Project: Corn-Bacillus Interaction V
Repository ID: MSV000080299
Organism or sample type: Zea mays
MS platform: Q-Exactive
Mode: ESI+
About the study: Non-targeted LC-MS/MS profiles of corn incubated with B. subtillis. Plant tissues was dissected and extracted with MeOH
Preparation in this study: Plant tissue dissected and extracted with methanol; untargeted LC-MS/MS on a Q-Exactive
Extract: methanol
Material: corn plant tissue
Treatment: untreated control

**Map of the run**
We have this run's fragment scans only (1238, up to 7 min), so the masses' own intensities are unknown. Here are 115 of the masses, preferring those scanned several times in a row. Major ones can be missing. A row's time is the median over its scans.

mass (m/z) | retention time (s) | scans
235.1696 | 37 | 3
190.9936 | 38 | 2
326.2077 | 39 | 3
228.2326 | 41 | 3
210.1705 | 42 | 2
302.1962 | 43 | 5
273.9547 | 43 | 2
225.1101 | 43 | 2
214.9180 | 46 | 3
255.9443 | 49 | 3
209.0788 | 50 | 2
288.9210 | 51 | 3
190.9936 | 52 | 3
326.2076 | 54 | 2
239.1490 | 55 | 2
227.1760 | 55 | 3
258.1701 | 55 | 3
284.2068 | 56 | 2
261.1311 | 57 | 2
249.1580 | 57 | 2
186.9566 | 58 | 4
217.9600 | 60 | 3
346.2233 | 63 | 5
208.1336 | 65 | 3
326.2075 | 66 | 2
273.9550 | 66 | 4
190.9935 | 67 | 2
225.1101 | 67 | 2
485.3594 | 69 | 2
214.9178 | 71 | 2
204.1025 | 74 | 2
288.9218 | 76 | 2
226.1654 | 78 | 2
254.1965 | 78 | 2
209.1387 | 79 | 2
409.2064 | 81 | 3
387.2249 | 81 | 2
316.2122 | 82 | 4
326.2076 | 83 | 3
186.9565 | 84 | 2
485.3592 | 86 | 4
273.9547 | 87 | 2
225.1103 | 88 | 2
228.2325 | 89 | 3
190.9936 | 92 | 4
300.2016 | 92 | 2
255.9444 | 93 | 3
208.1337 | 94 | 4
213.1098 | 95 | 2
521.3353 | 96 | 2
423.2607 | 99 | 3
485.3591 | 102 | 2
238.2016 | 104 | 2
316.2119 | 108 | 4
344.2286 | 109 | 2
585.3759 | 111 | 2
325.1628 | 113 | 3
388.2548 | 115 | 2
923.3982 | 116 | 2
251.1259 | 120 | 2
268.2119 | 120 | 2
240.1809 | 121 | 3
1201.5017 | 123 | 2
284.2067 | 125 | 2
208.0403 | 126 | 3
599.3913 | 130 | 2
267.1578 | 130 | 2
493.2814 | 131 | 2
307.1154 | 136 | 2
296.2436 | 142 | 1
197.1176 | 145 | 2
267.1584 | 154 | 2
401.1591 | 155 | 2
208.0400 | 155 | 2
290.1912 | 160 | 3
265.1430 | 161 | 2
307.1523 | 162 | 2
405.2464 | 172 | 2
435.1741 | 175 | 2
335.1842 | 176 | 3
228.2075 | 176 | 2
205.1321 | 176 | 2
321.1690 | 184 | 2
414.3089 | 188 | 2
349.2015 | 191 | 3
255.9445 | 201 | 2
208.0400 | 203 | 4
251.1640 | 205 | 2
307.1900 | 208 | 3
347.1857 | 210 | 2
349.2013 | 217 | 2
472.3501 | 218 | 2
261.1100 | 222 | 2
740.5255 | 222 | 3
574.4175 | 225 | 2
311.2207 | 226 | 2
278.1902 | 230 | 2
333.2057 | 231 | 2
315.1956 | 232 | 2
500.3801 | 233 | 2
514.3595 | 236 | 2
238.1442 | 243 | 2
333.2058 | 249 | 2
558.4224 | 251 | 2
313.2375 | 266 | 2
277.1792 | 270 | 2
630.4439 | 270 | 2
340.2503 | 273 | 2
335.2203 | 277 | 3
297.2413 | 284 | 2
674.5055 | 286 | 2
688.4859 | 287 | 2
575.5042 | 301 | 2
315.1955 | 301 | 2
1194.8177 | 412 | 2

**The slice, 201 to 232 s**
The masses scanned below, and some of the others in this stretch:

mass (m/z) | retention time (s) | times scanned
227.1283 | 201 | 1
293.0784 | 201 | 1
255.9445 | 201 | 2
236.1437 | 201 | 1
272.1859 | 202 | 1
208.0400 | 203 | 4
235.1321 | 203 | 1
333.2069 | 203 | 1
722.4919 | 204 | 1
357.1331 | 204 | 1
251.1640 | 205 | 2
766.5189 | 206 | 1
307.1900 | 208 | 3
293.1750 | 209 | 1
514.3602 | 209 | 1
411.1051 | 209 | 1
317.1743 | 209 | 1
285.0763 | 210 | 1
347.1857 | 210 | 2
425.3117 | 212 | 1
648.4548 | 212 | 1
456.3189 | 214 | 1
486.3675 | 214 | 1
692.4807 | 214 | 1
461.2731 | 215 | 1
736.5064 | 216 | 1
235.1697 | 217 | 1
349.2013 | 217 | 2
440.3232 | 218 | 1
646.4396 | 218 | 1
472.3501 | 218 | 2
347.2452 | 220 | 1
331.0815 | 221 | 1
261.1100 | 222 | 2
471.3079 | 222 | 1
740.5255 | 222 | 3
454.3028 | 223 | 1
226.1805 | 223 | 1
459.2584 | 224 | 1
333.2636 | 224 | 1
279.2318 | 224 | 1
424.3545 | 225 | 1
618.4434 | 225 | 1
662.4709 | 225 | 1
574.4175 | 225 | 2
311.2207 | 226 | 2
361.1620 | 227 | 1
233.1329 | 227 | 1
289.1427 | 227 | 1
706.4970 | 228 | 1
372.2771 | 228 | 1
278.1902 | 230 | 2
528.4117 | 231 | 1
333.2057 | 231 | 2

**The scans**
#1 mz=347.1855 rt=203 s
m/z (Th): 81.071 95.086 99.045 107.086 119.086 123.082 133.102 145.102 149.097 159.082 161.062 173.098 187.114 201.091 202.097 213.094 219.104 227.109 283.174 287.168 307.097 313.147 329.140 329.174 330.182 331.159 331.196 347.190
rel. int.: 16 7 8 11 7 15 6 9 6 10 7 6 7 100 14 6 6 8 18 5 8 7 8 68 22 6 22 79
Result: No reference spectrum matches. Formula: undetermined. Mass differences fit H2O to 329.174. Small ions: 145.102 C11H13+, 119.086 C9H11+, 107.086 C8H11+, 99.045 C5H7O2+, 95.086 C7H11+, 81.071 C6H9+.

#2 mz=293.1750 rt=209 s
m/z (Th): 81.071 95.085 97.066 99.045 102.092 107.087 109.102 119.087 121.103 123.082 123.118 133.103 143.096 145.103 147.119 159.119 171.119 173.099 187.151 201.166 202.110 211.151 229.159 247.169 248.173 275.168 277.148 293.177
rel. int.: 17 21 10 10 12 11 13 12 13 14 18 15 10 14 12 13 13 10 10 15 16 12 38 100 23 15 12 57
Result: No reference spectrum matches. Formula: undetermined. Mass differences fit CH2O2 to 247.169, CH2O2 + H2O to 229.159. Small ions: 97.066 C6H9O+, 95.085 C7H11+, 81.071 C6H9+.

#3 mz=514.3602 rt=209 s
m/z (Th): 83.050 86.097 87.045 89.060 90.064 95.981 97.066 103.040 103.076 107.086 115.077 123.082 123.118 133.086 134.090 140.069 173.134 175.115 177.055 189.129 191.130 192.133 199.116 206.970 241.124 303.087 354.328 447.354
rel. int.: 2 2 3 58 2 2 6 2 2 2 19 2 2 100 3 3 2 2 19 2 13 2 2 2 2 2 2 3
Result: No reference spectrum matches. Formula: undetermined. Small ions: 133.086 C6H13O3+, 97.066 C6H9O+, 89.060 C4H9O2+.

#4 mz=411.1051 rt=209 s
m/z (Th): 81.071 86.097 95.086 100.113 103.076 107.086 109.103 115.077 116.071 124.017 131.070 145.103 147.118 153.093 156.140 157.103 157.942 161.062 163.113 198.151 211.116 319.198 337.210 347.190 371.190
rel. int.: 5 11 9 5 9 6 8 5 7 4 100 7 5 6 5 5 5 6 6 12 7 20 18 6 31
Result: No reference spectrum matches. Formula: undetermined. Small ions: 116.071 C5H10NO2+, 107.086 C8H11+, 103.076 C5H11O2+, 100.113 C6H14N+, 95.086 C7H11+, 86.097 C5H12N+, 81.071 C6H9+.

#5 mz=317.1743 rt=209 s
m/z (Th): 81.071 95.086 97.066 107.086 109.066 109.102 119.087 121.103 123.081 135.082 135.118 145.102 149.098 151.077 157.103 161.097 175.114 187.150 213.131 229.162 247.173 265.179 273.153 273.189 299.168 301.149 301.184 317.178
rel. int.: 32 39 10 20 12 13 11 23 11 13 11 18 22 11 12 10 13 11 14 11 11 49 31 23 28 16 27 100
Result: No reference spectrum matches. Formula: undetermined. Small ions: 145.102 C11H13+, 135.118 C10H15+, 109.102 C8H13+, 107.086 C8H11+, 97.066 C6H9O+, 95.086 C7H11+.

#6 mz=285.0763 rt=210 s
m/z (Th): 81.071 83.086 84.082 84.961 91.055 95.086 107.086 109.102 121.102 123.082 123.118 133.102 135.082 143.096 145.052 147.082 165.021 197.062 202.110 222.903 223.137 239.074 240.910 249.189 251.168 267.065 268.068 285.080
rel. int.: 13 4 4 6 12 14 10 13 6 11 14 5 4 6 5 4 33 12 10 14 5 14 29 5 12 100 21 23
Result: Ion formula probably C16H13O5+.

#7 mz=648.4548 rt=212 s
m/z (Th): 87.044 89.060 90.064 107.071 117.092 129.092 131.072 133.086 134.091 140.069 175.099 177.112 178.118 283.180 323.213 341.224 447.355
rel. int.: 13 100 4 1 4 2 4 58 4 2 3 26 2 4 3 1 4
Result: Likely formula C30H62O13 ([M+NH4]+, ion C30H66NO13+). Class: Organooxygen compounds.
Chance of each structure for C30H62O13 [M+NH4]+: 0.10 CC(CO)OCC(C)OCC(C)OCC(C)OCC(C)OCC(C)OCCOCCOCCOCCOCCOCCO (in silico) | 0.03 CCCCCCOCCOCCOCCOCCOCCOCCOCCOCCOCCOCCOCCOCCO | 0.87 not listed
Peak formulas, by exact mass: 177.112: C8H17O4+ | 133.086: C6H13O3+ | 89.060: C4H9O2+ | 87.044: C4H7O2+

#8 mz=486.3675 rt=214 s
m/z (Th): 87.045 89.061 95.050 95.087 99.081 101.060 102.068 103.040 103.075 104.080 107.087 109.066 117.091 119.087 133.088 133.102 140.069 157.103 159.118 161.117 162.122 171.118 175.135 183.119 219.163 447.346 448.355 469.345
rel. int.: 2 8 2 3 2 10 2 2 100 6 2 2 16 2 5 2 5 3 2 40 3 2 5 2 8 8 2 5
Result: Likely formula C23H48O9 ([M+NH4]+, ion C23H52NO9+). This scan alone may not settle the call.
Peak formulas, by exact mass: 161.117: C8H17O3+ | 117.091: C6H13O2+ | 103.075: C5H11O2+ | 101.060: C5H9O2+ | 89.061: C4H9O2+

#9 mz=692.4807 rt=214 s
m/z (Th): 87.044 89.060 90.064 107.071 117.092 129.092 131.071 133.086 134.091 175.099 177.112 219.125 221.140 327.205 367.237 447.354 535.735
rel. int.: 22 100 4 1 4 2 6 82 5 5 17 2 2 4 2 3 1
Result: Ion formula probably C32H70NO14+. Class: Organooxygen compounds.
Chance of each structure for C32H66O14 [M+NH4]+: 0.10 CC(CO)OCC(C)OCC(C)OCC(C)OCC(C)OCC(C)OCCOCCOCCOCCOCCOCCOCCO (in silico) | 0.90 not listed
Peak formulas, by exact mass: 177.112: C8H17O4+ | 133.086: C6H13O3+ | 131.071: C6H11O3+ | 89.060: C4H9O2+ | 87.044: C4H7O2+

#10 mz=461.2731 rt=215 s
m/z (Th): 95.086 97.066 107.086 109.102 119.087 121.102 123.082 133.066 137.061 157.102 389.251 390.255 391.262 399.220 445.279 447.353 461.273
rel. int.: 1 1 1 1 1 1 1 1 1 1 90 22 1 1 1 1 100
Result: Likely formula C21H42O9 ([M+Na]+, ion C21H42NaO9+).
Chance of each structure for C21H42O9 [M+Na]+: 0.24 CC(O)COC(C)COC(C)COC(C)COC(C)COC(C)COCCC(=O)O | 0.11 CC(O)COC(C)COC(C)COC(C)COC(C)COC(C)COC(C)C(=O)O (in silico) | 0.65 not listed
Peak formulas, by exact mass: 461.273: C21H42NaO9+ (precursor) | 389.251: C18H38NaO7+ loss of C3H4O2

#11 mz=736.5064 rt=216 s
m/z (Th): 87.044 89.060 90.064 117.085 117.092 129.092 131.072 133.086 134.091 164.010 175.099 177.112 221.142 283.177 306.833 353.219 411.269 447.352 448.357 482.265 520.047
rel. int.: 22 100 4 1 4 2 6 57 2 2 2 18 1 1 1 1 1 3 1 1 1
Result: Likely formula C34H70O15 ([M+NH4]+, ion C34H74NO15+). Class: Organooxygen compounds. This scan alone may not settle the call.
Chance of each structure for C34H70O15 [M+NH4]+: 0.13 CCCCCCOCCOCCOCCOCCOCCOCCOCCOCCOCCOCCOCCOCCOCCOCCO (in silico) | 0.87 not listed
Peak formulas, by exact mass: 177.112: C8H17O4+ | 133.086: C6H13O3+ | 89.060: C4H9O2+ | 87.044: C4H7O2+

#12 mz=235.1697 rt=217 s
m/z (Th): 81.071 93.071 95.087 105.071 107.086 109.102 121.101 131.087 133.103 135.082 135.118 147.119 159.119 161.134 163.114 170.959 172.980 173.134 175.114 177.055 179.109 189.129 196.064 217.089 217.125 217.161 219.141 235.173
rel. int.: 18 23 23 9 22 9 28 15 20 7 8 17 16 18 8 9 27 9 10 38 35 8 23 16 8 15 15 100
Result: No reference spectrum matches. Formula: undetermined. Mass differences fit C2H6O to 189.129. Small ions: 121.101 C9H13+, 109.102 C8H13+, 107.086 C8H11+, 105.071 C8H9+, 81.071 C6H9+.

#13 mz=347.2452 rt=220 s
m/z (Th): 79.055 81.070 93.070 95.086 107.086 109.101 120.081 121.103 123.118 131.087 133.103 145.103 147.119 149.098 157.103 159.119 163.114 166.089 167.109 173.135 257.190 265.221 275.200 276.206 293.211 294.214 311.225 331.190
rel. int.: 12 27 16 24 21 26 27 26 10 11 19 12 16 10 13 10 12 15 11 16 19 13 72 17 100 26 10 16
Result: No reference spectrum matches. Formula: undetermined. Mass differences fit 2 H2O to 311.225. Small ions: 120.081 C8H10N+, 109.101 C8H13+, 107.086 C8H11+, 95.086 C7H11+, 93.070 C7H9+, 81.070 C6H9+, 79.055 C6H7+.

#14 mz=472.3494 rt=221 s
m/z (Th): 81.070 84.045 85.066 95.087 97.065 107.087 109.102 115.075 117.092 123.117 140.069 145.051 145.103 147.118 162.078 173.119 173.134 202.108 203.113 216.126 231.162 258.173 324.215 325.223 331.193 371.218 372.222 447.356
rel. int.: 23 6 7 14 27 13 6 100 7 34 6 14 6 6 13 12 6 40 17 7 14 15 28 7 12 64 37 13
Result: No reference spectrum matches. Formula: undetermined. Small ions: 123.117 C9H15+, 117.092 C6H13O2+, 109.102 C8H13+, 97.065 C6H9O+, 85.066 C5H9O+, 84.045 C4H6NO+, 81.070 C6H9+.

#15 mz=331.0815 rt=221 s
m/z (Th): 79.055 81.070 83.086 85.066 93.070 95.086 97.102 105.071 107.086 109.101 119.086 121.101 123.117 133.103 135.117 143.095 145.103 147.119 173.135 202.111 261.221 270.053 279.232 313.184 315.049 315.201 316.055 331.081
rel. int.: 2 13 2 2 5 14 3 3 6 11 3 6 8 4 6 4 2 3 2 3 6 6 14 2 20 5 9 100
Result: Ion formula probably C17H15O7+.

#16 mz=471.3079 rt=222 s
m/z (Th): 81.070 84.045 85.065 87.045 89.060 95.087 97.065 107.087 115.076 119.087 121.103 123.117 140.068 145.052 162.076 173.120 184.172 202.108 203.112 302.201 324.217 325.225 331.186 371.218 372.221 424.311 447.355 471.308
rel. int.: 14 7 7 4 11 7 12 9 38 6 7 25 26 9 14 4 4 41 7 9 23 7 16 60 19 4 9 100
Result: Ion formula probably C24H43N2O7+. This scan alone may not settle the call.
Peak formulas, by exact mass: 471.308: C24H43N2O7+ (precursor) | 371.218: C18H31N2O6+ | 331.186: C15H27N2O6+ | 325.225: C18H31NO4+• | 324.217: C18H30NO4+ | 202.108: C9H16NO4+ | 162.076: C6H12NO4+ | 145.052: C9H7NO+• | 123.117: C9H15+ | 115.076: C6H11O2+ | 107.087: C8H11+ | 97.065: C6H9O+ | 87.045: C4H7O2+ | 85.065: C5H9O+ | 84.045: C4H6NO+ | 81.070: C6H9+

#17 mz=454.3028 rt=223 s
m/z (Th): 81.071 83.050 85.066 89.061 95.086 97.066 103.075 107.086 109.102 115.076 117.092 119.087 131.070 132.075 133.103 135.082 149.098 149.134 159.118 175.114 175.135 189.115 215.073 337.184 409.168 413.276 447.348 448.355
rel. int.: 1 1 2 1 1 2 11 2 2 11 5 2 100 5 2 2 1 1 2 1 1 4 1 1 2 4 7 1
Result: Ion formula probably C21H44NO9+.
Peak formulas, by exact mass: 131.070: C6H11O3+ | 115.076: C6H11O2+ | 103.075: C5H11O2+

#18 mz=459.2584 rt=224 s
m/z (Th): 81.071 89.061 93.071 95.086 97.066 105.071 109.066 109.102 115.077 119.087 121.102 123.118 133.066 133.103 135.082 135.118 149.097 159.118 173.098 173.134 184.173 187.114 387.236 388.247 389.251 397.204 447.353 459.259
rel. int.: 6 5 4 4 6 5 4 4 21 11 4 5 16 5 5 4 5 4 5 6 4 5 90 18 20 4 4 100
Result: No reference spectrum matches. Formula: undetermined. Small ions: 105.071 C8H9+, 97.066 C6H9O+, 89.061 C4H9O2+, 81.071 C6H9+.

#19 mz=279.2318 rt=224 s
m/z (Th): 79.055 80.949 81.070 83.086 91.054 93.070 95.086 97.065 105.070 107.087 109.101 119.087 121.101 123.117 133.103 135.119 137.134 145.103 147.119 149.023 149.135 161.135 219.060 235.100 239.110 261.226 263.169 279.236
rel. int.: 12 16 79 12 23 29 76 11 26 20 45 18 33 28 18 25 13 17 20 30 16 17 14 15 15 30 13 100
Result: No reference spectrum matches. Ranked ion formulas (unconfirmed): C18H31O2+, score 0.27. Small ions: 123.117 C9H15+, 121.101 C9H13+, 109.101 C8H13+, 105.070 C8H9+, 97.065 C6H9O+, 95.086 C7H11+, 93.070 C7H9+, 91.054 C7H7+, 83.086 C6H11+, 81.070 C6H9+.

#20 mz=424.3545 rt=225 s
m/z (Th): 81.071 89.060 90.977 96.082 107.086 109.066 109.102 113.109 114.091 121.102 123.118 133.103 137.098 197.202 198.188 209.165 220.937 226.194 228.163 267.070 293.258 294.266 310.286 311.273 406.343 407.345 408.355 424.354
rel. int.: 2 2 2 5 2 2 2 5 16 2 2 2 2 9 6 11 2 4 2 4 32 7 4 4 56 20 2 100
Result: Likely formula C24H45N3O3 ([M+H]+, ion C24H46N3O3+).
Peak formulas, by exact mass: 424.354: C24H46N3O3+ (precursor) | 406.343: C24H44N3O2+ loss of H2O | 311.273: C23H35+ | 310.286: C18H36N3O+ | 293.258: C18H33N2O+ | 209.165: C12H21N2O+ | 197.202: C12H25N2+ | 114.091: C6H12NO+ | 96.082: C6H10N+

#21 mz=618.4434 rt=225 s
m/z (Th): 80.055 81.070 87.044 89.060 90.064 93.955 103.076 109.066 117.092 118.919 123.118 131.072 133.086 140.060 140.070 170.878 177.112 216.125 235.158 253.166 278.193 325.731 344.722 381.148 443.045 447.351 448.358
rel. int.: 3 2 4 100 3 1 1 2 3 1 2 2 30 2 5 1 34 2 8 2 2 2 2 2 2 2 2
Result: Likely formula C29H60O12 ([M+NH4]+, ion C29H64NO12+). Class: Organooxygen compounds.
Chance of each structure for C29H60O12 [M+NH4]+: 0.10 CC(CO)OCC(C)OCC(C)OCC(C)OCC(C)OCC(C)OCC(C)OCCOCCOCCOCCO (in silico) | 0.90 not listed
Peak formulas, by exact mass: 177.112: C8H17O4+ | 133.086: C6H13O3+ | 89.060: C4H9O2+ | 87.044: C4H7O2+

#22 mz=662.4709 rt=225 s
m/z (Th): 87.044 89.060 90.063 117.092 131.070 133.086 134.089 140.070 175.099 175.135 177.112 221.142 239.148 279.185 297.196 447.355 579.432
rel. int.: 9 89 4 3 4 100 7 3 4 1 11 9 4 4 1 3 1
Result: Likely formula C31H64O13 ([M+NH4]+, ion C31H68NO13+).
Chance of each structure for C31H64O13 [M+NH4]+: 0.19 CCCCCCCOCCOCCOCCOCCOCCOCCOCCOCCOCCOCCOCCOCCO | 0.07 CC(CO)OCC(C)OCC(C)OCC(C)OCC(C)OCC(C)OCC(C)OCCOCCOCCOCCOCCO (in silico) | 0.74 not listed
Peak formulas, by exact mass: 239.148: C10H23O6+ | 177.112: C8H17O4+ | 133.086: C6H13O3+ | 131.070: C6H11O3+ | 89.060: C4H9O2+ | 87.044: C4H7O2+

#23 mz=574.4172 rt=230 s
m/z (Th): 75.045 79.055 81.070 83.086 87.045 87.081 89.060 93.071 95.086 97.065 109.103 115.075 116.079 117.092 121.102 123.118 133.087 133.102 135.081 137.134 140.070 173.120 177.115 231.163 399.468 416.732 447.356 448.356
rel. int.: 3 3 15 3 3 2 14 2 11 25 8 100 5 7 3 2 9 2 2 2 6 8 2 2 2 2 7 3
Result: Likely formula C27H56O11 ([M+NH4]+, ion C27H60NO11+). Class: Organooxygen compounds. This scan alone may not settle the call.
Chance of each structure for C27H56O11 [M+NH4]+: 0.10 CC(CO)OCC(C)OCC(C)OCC(C)OCC(C)OCC(C)OCC(C)OCCOCCOCCO (in silico) | 0.90 not listed
Peak formulas, by exact mass: 115.075: C6H11O2+ | 97.065: C6H9O+ | 95.086: C7H11+ | 89.060: C4H9O2+ | 81.070: C6H9+

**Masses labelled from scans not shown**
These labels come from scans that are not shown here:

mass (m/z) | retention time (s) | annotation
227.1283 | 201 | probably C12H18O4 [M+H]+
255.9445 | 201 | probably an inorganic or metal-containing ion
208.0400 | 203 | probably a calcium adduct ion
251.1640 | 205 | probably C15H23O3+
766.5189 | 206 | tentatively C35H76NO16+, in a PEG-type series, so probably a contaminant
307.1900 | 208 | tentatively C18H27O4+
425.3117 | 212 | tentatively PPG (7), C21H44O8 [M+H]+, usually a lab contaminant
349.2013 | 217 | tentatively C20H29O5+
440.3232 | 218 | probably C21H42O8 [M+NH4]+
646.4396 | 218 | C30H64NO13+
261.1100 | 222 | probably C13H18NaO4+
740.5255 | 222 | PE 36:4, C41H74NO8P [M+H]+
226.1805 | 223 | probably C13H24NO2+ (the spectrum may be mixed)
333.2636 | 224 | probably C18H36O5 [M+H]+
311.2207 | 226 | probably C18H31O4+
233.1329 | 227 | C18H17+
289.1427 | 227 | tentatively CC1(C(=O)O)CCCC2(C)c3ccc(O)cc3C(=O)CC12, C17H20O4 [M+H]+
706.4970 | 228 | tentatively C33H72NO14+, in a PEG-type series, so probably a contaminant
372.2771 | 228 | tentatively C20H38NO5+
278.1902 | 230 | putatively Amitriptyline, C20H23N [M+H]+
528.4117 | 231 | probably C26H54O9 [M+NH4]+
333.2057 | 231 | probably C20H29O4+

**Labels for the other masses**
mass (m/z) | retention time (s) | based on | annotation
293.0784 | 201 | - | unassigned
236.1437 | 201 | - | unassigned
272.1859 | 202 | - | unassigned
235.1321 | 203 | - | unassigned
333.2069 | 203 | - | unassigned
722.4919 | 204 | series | likely an ethoxylated polymer, one of a series with steps of C2H4O
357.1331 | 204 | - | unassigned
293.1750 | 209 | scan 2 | unassigned
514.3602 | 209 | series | likely an ethoxylated polymer, one of a series with steps of C2H4O
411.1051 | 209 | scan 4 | unassigned
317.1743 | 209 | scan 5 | unassigned
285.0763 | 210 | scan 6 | tentatively C16H13O5+
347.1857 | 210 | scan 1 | unassigned
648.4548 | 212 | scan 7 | probably C30H62O13 [M+NH4]+
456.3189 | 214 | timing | probably [M+NH4]+ of the molecule that gives 461.2731 (C21H42O9)
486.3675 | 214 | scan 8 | probably C23H48O9 [M+NH4]+
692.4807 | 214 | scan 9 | tentatively C32H70NO14+
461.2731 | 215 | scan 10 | probably C21H42O9 [M+Na]+
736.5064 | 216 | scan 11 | probably C34H70O15 [M+NH4]+
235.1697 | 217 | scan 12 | unassigned
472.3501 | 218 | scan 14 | unassigned
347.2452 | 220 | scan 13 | unassigned
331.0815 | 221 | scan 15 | tentatively C17H15O7+
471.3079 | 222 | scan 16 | tentatively C24H43N2O7+
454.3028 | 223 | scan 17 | tentatively C21H44NO9+
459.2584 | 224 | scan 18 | unassigned
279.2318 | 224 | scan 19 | unassigned
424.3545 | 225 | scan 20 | probably C24H45N3O3 [M+H]+
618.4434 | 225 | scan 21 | probably C29H60O12 [M+NH4]+, in a PEG-type series, so probably a contaminant
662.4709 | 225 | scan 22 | probably C31H64O13 [M+NH4]+, in a PEG-type series, so probably a contaminant
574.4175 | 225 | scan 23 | probably C27H56O11 [M+NH4]+, in a PEG-type series, so probably a contaminant
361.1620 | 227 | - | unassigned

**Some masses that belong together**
- At 215 s, 2 masses probably come from one molecule, C21H42O9: 461.2731 [M+Na]+ and 456.3189 [M+NH4]+.